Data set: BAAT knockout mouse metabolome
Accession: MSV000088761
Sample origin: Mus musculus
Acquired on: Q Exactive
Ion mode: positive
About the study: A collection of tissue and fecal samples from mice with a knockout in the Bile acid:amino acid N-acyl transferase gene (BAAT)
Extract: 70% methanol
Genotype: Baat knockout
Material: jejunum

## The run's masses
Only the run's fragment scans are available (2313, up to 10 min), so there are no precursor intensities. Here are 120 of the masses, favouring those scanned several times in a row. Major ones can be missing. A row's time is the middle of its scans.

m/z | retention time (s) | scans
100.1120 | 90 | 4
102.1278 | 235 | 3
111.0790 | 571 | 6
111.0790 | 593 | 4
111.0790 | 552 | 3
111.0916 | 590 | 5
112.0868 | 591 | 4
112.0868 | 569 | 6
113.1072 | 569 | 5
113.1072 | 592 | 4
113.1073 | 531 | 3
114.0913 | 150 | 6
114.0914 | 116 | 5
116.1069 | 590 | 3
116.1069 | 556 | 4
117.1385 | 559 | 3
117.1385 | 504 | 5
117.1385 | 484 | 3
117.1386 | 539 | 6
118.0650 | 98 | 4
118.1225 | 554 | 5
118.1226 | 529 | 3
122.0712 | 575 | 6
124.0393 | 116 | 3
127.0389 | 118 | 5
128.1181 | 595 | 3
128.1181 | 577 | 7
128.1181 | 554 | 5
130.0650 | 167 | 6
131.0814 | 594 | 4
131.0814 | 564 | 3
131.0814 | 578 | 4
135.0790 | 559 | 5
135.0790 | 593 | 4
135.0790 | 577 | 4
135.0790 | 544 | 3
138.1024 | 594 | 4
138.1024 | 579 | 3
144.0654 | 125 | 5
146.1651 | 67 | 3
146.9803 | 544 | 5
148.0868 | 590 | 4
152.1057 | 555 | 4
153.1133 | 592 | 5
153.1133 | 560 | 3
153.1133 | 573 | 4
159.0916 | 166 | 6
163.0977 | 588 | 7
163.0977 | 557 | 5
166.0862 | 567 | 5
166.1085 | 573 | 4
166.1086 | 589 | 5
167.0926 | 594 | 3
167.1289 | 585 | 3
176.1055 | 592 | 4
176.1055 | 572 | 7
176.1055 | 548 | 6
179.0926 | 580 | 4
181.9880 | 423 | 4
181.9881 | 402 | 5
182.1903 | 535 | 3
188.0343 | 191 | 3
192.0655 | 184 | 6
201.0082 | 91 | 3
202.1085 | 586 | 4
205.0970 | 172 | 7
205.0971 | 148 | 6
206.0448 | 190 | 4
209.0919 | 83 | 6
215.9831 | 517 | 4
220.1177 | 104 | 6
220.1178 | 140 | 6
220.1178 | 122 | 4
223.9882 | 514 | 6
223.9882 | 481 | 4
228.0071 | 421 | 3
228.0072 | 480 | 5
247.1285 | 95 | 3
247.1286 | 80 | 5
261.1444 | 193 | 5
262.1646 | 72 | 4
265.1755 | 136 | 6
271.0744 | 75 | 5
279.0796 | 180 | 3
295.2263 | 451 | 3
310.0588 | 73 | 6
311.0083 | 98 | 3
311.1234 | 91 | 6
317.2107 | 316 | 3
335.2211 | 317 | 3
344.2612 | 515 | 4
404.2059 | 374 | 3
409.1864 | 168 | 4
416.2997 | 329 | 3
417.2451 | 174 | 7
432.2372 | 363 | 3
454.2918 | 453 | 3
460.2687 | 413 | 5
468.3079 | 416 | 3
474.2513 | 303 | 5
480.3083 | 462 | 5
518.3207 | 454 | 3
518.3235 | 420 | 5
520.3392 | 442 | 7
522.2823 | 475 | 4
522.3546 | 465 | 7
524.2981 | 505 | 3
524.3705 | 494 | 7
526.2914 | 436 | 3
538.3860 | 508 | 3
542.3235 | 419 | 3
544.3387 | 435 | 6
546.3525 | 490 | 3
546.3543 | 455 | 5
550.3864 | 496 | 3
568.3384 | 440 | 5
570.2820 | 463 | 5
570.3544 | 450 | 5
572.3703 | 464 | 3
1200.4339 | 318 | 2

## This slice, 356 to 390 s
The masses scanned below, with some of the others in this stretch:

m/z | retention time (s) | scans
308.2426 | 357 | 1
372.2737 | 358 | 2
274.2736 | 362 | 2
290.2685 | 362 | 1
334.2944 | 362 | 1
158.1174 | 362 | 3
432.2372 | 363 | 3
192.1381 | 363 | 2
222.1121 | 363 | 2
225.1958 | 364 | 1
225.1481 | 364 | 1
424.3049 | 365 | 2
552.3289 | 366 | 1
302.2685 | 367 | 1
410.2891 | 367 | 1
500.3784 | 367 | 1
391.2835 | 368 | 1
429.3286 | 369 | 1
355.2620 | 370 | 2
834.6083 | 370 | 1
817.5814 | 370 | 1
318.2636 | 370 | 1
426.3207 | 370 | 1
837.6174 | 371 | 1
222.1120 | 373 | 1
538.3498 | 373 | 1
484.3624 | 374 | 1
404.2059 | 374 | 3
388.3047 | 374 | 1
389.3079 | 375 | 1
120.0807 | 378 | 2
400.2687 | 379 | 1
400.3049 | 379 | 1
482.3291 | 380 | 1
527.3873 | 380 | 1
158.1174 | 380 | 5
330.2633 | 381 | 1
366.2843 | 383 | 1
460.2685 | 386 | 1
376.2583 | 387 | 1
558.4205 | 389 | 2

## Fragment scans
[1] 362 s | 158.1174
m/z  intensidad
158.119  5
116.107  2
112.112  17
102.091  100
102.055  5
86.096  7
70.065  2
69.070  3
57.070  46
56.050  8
C8H16NO2+; most likely C8H15NO2 as [M+H]+. No structure assigned. Estimated probability 0.84.
Annotated peaks:
  56.050 = C3H6N+ (C5H10O2 lost)
  57.070 = C4H9+ (C4H7NO2 lost)
  86.096 = C5H12N+ (C3H4O2 lost)
  102.055 = C4H8NO2+ (C4H8 lost)
  102.091 = C5H12NO+ (C3H4O lost)
  112.112 = C7H14N+ (CH2O2 lost)
  158.119 = C8H16NO2+ (precursor)

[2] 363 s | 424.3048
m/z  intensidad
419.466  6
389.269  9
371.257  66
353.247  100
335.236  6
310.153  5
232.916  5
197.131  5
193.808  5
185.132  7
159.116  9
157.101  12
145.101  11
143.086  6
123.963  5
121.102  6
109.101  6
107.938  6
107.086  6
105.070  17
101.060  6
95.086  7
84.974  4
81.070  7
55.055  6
The ion is C24H42NO5+. Estimated probability 0.99. Likely class: Steroids and steroid derivatives.
Annotated peaks:
  55.055 = C4H7+
  81.070 = C6H9+
  95.086 = C7H11+
  101.060 = C5H9O2+
  105.070 = C8H9+
  107.086 = C8H11+
  109.101 = C8H13+
  121.102 = C9H13+
  143.086 = C11H11+
  145.101 = C11H13+
  157.101 = C12H13+
  159.116 = C12H15+
  185.132 = C14H17+
  335.236 = C24H31O+
  353.247 = C24H33O2+
  371.257 = C24H35O3+ (2 H2O + NH3 lost)
  389.269 = C24H37O4+ (H2O + NH3 lost)

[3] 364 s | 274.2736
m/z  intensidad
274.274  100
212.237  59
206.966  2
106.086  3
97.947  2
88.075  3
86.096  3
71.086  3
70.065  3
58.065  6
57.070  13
C16H36NO2+; most likely C16H35NO2 as [M+H]+. No structure assigned. Estimated probability 0.97.
Annotated peaks:
  57.070 = C4H9+
  58.065 = C3H8N+
  70.065 = C4H8N+
  71.086 = C5H11+
  86.096 = C5H12N+ (C11H24O2 lost)
  88.075 = C4H10NO+ (C12H26O lost)
  106.086 = C4H12NO2+ (C12H24 lost)
  212.237 = C14H30N+ (C2H6O2 lost)
  274.274 = C16H36NO2+ (precursor)
Possible structures for C16H35NO2 [M+H]+ (probability):
  2-[2-(dodecylamino)ethoxy]ethanol, CCCCCCCCCCCCNCCOCCO, p=0.08
  Lauryldiethanolamine, CCCCCCCCCCCCN(CCO)CCO, p=0.05
  not listed, p=0.87

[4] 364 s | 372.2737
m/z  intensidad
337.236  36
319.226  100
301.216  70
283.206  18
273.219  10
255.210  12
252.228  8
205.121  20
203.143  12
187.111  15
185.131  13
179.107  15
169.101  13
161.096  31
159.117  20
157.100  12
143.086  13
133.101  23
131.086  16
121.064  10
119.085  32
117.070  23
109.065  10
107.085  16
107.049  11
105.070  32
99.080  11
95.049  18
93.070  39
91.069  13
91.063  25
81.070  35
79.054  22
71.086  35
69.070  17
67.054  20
The ion is C20H38NO5+. Estimated probability 1.00.
Annotated peaks:
  67.054 = C5H7+
  69.070 = C5H9+
  71.086 = C5H11+
  79.054 = C6H7+
  81.070 = C6H9+
  93.070 = C7H9+
  95.049 = C6H7O+
  99.080 = C6H11O+
  105.070 = C8H9+
  107.049 = C7H7O+
  107.085 = C8H11+
  109.065 = C7H9O+
  117.070 = C9H9+
  119.085 = C9H11+
  121.064 = C8H9O+
  131.086 = C10H11+
  133.101 = C10H13+
  143.086 = C11H11+
  157.100 = C12H13+
  159.117 = C12H15+
  161.096 = C11H13O+
  169.101 = C13H13+
  179.107 = C11H15O2+
  185.131 = C14H17+
  187.111 = C13H15O+
  203.143 = C14H19O+
  255.210 = C19H27+
  283.206 = C20H27O+
  301.216 = C20H29O2+
  319.226 = C20H31O3+ (2 H2O + NH3 lost)

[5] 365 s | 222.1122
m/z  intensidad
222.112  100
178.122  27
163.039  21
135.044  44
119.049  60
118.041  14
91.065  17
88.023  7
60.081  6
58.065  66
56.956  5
The ion is C12H16NO3+. Estimated probability 1.00.
Annotated peaks:
  58.065 = C3H8N+ (C9H8O3 lost)
  60.081 = C3H10N+ (C9H6O3 lost)
  118.041 = C8H6O+•
  119.049 = C8H7O+ (C4H9NO2 lost)
  135.044 = C8H7O2+ (C4H9NO lost)
  163.039 = C9H7O3+ (C3H9N lost)
  178.122 = C11H16NO+ (CO2 lost)
  222.112 = C12H16NO3+ (precursor)

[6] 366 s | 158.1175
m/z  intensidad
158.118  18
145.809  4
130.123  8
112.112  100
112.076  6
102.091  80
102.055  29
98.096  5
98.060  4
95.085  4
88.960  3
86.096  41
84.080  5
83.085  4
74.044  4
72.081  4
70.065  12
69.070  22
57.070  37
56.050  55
C8H16NO2+; most likely C8H15NO2 as [M+H]+. No structure assigned. Estimated probability 0.91.
Annotated peaks:
  56.050 = C3H6N+ (C5H10O2 lost)
  57.070 = C4H9+ (C4H7NO2 lost)
  69.070 = C5H9+ (C3H7NO2 lost)
  70.065 = C4H8N+ (C4H8O2 lost)
  72.081 = C4H10N+ (C4H6O2 lost)
  84.080 = C5H10N+ (C3H6O2 lost)
  86.096 = C5H12N+ (C3H4O2 lost)
  95.085 = C7H11+ (CH5NO2 lost)
  98.096 = C6H12N+ (C2H4O2 lost)
  102.055 = C4H8NO2+ (C4H8 lost)
  102.091 = C5H12NO+ (C3H4O lost)
  112.076 = C6H10NO+ (C2H6O lost)
  112.112 = C7H14N+ (CH2O2 lost)
  130.123 = C7H16NO+ (CO lost)
  158.118 = C8H16NO2+ (precursor)

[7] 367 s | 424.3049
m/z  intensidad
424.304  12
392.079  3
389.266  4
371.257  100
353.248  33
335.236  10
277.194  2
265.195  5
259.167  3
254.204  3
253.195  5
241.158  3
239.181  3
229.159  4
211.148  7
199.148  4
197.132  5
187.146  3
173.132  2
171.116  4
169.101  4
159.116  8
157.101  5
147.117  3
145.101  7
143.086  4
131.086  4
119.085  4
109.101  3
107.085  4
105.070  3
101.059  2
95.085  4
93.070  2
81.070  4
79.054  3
[M+NH4]+ of C24H38O5. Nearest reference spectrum 3-Dehydrocholic acid, CC(CCC(=O)O)C1CCC2C3C(O)CC4CC(=O)CCC4(C)C3CC(O)C12C; the fit is partial, so an isomer is as likely.
Annotated peaks:
  79.054 = C6H7+
  81.070 = C6H9+
  93.070 = C7H9+
  95.085 = C7H11+
  105.070 = C8H9+
  107.085 = C8H11+
  119.085 = C9H11+
  131.086 = C10H11+
  143.086 = C11H11+
  145.101 = C11H13+
  147.117 = C11H15+
  157.101 = C12H13+
  159.116 = C12H15+
  169.101 = C13H13+
  171.116 = C13H15+
  173.132 = C13H17+
  197.132 = C15H17+
  199.148 = C15H19+
  211.148 = C16H19+
  335.236 = C24H31O+
  353.248 = C24H33O2+
  371.257 = C24H35O3+ (2 H2O + NH3 lost)
  424.304 = C24H42NO5+ (precursor)

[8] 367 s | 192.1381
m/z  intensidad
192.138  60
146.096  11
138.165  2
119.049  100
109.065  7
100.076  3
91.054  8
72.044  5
DEET, C12H17NO, [M+H]+, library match (level 2). SMILES CCN(CC)C(=O)c1cccc(C)c1.
Annotated peaks:
  72.044 = C3H6NO+ (C9H12 lost)
  91.054 = C7H7+ (*c1cccc(C)c1)
  100.076 = C5H10NO+ (*C(=O)N(CC)CC)
  109.065 = C7H9O+ (C5H9N lost)
  119.049 = C8H7O+ (*C(=O)c1cccc(C)c1)
  192.138 = C12H18NO+ (precursor)

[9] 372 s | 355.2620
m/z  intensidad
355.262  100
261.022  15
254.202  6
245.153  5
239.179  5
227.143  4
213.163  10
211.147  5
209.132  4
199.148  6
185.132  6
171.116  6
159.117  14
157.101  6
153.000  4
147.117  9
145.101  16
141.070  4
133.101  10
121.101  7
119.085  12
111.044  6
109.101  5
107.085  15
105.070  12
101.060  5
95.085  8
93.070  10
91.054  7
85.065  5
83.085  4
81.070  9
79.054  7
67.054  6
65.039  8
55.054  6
The ion is C24H35O2+. Estimated probability 1.00. Likely class: Steroids and steroid derivatives. May be an in-source fragment.
Annotated peaks:
  55.054 = C4H7+
  65.039 = C5H5+
  67.054 = C5H7+
  79.054 = C6H7+
  81.070 = C6H9+
  83.085 = C6H11+
  85.065 = C5H9O+
  91.054 = C7H7+
  93.070 = C7H9+
  95.085 = C7H11+
  101.060 = C5H9O2+
  105.070 = C8H9+
  107.085 = C8H11+
  109.101 = C8H13+
  111.044 = C6H7O2+
  119.085 = C9H11+
  121.101 = C9H13+
  133.101 = C10H13+
  141.070 = C11H9+
  145.101 = C11H13+
  147.117 = C11H15+
  157.101 = C12H13+ (C12H22O2 lost)
  159.117 = C12H15+ (C12H20O2 lost)
  171.116 = C13H15+ (C11H20O2 lost)
  185.132 = C14H17+ (C10H18O2 lost)
  199.148 = C15H19+ (C9H16O2 lost)
  209.132 = C16H17+ (C8H18O2 lost)
  211.147 = C16H19+ (C8H16O2 lost)
  213.163 = C16H21+ (C8H14O2 lost)
  227.143 = C16H19O+ (C8H16O lost)
  239.179 = C18H23+ (C6H12O2 lost)
  245.153 = C16H21O2+ (C8H14 lost)
  254.202 = C19H26+•
  355.262 = C24H35O2+ (precursor)

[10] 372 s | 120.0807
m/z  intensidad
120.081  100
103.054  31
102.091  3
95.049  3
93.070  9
The ion is C8H10N+. Estimated probability 0.99.
Annotated peaks:
  93.070 = C7H9+ (HCN lost)
  103.054 = C8H7+ (NH3 lost)
  120.081 = C8H10N+ (precursor)

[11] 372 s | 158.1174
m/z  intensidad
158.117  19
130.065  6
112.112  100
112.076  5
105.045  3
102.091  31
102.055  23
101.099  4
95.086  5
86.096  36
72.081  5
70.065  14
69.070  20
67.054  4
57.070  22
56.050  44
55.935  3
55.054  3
C8H16NO2+; most likely C8H15NO2 as [M+H]+. No structure assigned. Estimated probability 0.85.
Annotated peaks:
  56.050 = C3H6N+ (C5H10O2 lost)
  57.070 = C4H9+ (C4H7NO2 lost)
  69.070 = C5H9+ (C3H7NO2 lost)
  70.065 = C4H8N+ (C4H8O2 lost)
  72.081 = C4H10N+ (C4H6O2 lost)
  86.096 = C5H12N+ (C3H4O2 lost)
  95.086 = C7H11+ (CH5NO2 lost)
  102.055 = C4H8NO2+ (C4H8 lost)
  102.091 = C5H12NO+ (C3H4O lost)
  112.076 = C6H10NO+ (C2H6O lost)
  112.112 = C7H14N+ (CH2O2 lost)
  158.117 = C8H16NO2+ (precursor)
Possible structures for C8H15NO2 [M+H]+ (probability):
  2-(ethenylamino)-4-methylpentanoic acid, C=CNC(CC(C)C)C(=O)O, p=0.13
  2-methyl-4-(2-methylpropyl)-1,3-oxazolidin-5-one, CC(C)CC1NC(C)OC1=O, p=0.04
  not listed, p=0.83

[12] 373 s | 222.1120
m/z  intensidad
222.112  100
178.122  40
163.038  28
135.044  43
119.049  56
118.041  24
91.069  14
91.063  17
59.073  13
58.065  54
The ion is C12H16NO3+. Estimated probability 1.00.
Annotated peaks:
  58.065 = C3H8N+ (C9H8O3 lost)
  118.041 = C8H6O+•
  119.049 = C8H7O+ (C4H9NO2 lost)
  135.044 = C8H7O2+ (C4H9NO lost)
  163.038 = C9H7O3+ (C3H9N lost)
  178.122 = C11H16NO+ (CO2 lost)
  222.112 = C12H16NO3+ (precursor)

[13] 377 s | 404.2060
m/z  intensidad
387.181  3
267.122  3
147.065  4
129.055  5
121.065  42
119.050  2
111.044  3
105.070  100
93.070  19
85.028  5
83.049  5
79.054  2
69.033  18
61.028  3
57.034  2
C22H30NO6+; most likely C22H26O6 as [M+NH4]+. No structure assigned. Estimated probability 0.98.
Annotated peaks:
  69.033 = C4H5O+
  83.049 = C5H7O+
  85.028 = C4H5O2+
  93.070 = C7H9+
  105.070 = C8H9+
  121.065 = C8H9O+
  129.055 = C6H9O3+
  147.065 = C6H11O4+
Possible structures for C22H26O6 [M+NH4]+ (probability):
  Cc1ccc(C2OC3COC(c4ccc(C)cc4)OC3C(C(O)CO)O2)cc1, p=0.47
  Cc1ccc(C2OCC(C(O)C(O)C3COC(c4ccc(C)cc4)O3)O2)cc1, p=0.09
  Cc1ccccc1C1OC2COC(c3ccccc3C)OC2C(C(O)CO)O1, p=0.04
  Cc1ccc(C2OCC(C3OC(c4ccc(C)cc4)OC3C(O)CO)O2)cc1, p=0.03
  not listed, p=0.37

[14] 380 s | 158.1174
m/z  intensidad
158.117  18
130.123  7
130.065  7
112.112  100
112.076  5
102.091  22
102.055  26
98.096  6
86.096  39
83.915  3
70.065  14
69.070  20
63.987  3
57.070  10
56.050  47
C8H16NO2+; most likely C8H15NO2 as [M+H]+. No structure assigned. Estimated probability 0.86.
Annotated peaks:
  56.050 = C3H6N+ (C5H10O2 lost)
  57.070 = C4H9+ (C4H7NO2 lost)
  69.070 = C5H9+ (C3H7NO2 lost)
  70.065 = C4H8N+ (C4H8O2 lost)
  86.096 = C5H12N+ (C3H4O2 lost)
  98.096 = C6H12N+ (C2H4O2 lost)
  102.055 = C4H8NO2+ (C4H8 lost)
  102.091 = C5H12NO+ (C3H4O lost)
  112.076 = C6H10NO+ (C2H6O lost)
  112.112 = C7H14N+ (CH2O2 lost)
  130.123 = C7H16NO+ (CO lost)
  158.117 = C8H16NO2+ (precursor)
Possible structures for C8H15NO2 [M+H]+ (probability):
  2-(ethenylamino)-4-methylpentanoic acid, C=CNC(CC(C)C)C(=O)O, p=0.13
  2-methyl-4-(2-methylpropyl)-1,3-oxazolidin-5-one, CC(C)CC1NC(C)OC1=O, p=0.04
  not listed, p=0.83

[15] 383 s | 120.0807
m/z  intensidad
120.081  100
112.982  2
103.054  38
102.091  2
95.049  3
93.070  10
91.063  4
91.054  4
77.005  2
The ion is C8H10N+. Estimated probability 1.00.
Annotated peaks:
  91.054 = C7H7+ (CH3N lost)
  93.070 = C7H9+ (HCN lost)
  103.054 = C8H7+ (NH3 lost)
  120.081 = C8H10N+ (precursor)

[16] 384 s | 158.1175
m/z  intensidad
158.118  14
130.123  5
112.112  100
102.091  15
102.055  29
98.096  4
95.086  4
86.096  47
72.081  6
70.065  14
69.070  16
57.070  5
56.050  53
C8H16NO2+; most likely C8H15NO2 as [M+H]+. No structure assigned. Estimated probability 0.86.
Annotated peaks:
  56.050 = C3H6N+ (C5H10O2 lost)
  57.070 = C4H9+ (C4H7NO2 lost)
  69.070 = C5H9+ (C3H7NO2 lost)
  70.065 = C4H8N+ (C4H8O2 lost)
  72.081 = C4H10N+ (C4H6O2 lost)
  86.096 = C5H12N+ (C3H4O2 lost)
  95.086 = C7H11+ (CH5NO2 lost)
  102.055 = C4H8NO2+ (C4H8 lost)
  102.091 = C5H12NO+ (C3H4O lost)
  112.112 = C7H14N+ (CH2O2 lost)
  130.123 = C7H16NO+ (CO lost)
  158.118 = C8H16NO2+ (precursor)
Possible structures for C8H15NO2 [M+H]+ (probability):
  2-(ethenylamino)-4-methylpentanoic acid, C=CNC(CC(C)C)C(=O)O, p=0.13
  2-methyl-4-(2-methylpropyl)-1,3-oxazolidin-5-one, CC(C)CC1NC(C)OC1=O, p=0.04
  not listed, p=0.83

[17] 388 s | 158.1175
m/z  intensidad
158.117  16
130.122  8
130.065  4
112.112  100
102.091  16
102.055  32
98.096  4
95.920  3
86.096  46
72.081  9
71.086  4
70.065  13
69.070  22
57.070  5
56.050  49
C8H16NO2+; most likely C8H15NO2 as [M+H]+. No structure assigned. Estimated probability 0.86.
Annotated peaks:
  56.050 = C3H6N+ (C5H10O2 lost)
  57.070 = C4H9+ (C4H7NO2 lost)
  69.070 = C5H9+ (C3H7NO2 lost)
  70.065 = C4H8N+ (C4H8O2 lost)
  72.081 = C4H10N+ (C4H6O2 lost)
  86.096 = C5H12N+ (C3H4O2 lost)
  98.096 = C6H12N+ (C2H4O2 lost)
  102.055 = C4H8NO2+ (C4H8 lost)
  102.091 = C5H12NO+ (C3H4O lost)
  112.112 = C7H14N+ (CH2O2 lost)
  130.122 = C7H16NO+ (CO lost)
  158.117 = C8H16NO2+ (precursor)
Possible structures for C8H15NO2 [M+H]+ (probability):
  2-(ethenylamino)-4-methylpentanoic acid, C=CNC(CC(C)C)C(=O)O, p=0.13
  2-methyl-4-(2-methylpropyl)-1,3-oxazolidin-5-one, CC(C)CC1NC(C)OC1=O, p=0.04
  not listed, p=0.83

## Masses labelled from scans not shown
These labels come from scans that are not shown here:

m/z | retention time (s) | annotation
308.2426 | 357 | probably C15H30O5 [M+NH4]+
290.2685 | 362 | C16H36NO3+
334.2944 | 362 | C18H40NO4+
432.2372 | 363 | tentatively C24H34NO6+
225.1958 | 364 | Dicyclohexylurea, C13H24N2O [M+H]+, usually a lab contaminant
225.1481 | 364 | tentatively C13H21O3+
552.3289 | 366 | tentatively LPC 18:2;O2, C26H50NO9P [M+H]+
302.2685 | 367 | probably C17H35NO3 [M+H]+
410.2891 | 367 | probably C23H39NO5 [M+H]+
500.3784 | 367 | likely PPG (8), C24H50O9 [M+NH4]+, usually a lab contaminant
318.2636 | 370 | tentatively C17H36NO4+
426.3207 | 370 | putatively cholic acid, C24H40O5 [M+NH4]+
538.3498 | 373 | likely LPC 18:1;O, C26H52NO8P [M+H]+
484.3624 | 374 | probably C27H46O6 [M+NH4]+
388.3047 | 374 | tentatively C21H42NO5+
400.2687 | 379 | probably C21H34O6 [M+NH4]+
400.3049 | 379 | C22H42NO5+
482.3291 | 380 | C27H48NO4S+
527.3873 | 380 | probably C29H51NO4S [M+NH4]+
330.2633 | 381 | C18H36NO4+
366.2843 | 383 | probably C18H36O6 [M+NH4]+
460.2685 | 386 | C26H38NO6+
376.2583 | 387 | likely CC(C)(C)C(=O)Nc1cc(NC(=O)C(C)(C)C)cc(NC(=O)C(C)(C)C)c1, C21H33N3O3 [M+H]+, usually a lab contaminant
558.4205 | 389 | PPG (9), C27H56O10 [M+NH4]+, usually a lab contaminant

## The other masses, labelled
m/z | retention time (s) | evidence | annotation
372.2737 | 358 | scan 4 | C20H38NO5+
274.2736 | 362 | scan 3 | probably C16H35NO2 [M+H]+
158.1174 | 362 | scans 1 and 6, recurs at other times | probably C8H15NO2 [M+H]+ (perhaps background, or a peak's tail)
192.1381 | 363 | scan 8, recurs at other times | putatively DEET, C12H17NO [M+H]+ (perhaps background, or a peak's tail)
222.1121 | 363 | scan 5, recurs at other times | C12H16NO3+ (perhaps background, or a peak's tail)
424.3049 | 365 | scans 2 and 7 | tentatively 3-Dehydrocholic acid or an isomer, C24H38O5 [M+NH4]+
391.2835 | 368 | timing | probably [M+H-H2O]+ of the molecule that gives 426.3207 (putatively cholic acid)
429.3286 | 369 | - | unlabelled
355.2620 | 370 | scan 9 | C24H35O2+
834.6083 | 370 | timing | probably [2M+NH4]+ of the molecule that gives 426.3207 (putatively cholic acid)
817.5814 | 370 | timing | probably [2M+H]+ of the molecule that gives 426.3207 (putatively cholic acid)
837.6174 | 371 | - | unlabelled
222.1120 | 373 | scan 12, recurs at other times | C12H16NO3+ (perhaps background, or a peak's tail)
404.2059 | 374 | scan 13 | probably C22H26O6 [M+NH4]+
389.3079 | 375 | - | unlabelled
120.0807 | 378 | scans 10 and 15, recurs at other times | C8H10N+ (perhaps background, or a peak's tail)
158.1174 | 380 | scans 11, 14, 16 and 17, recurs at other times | probably C8H15NO2 [M+H]+ (perhaps background, or a peak's tail)

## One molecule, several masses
- At 370 s, 4 masses probably come from one molecule, putatively cholic acid (C24H40O5): 426.3207 [M+NH4]+, 391.2835 [M+H-H2O]+, 817.5814 [2M+H]+ and 834.6083 [2M+NH4]+.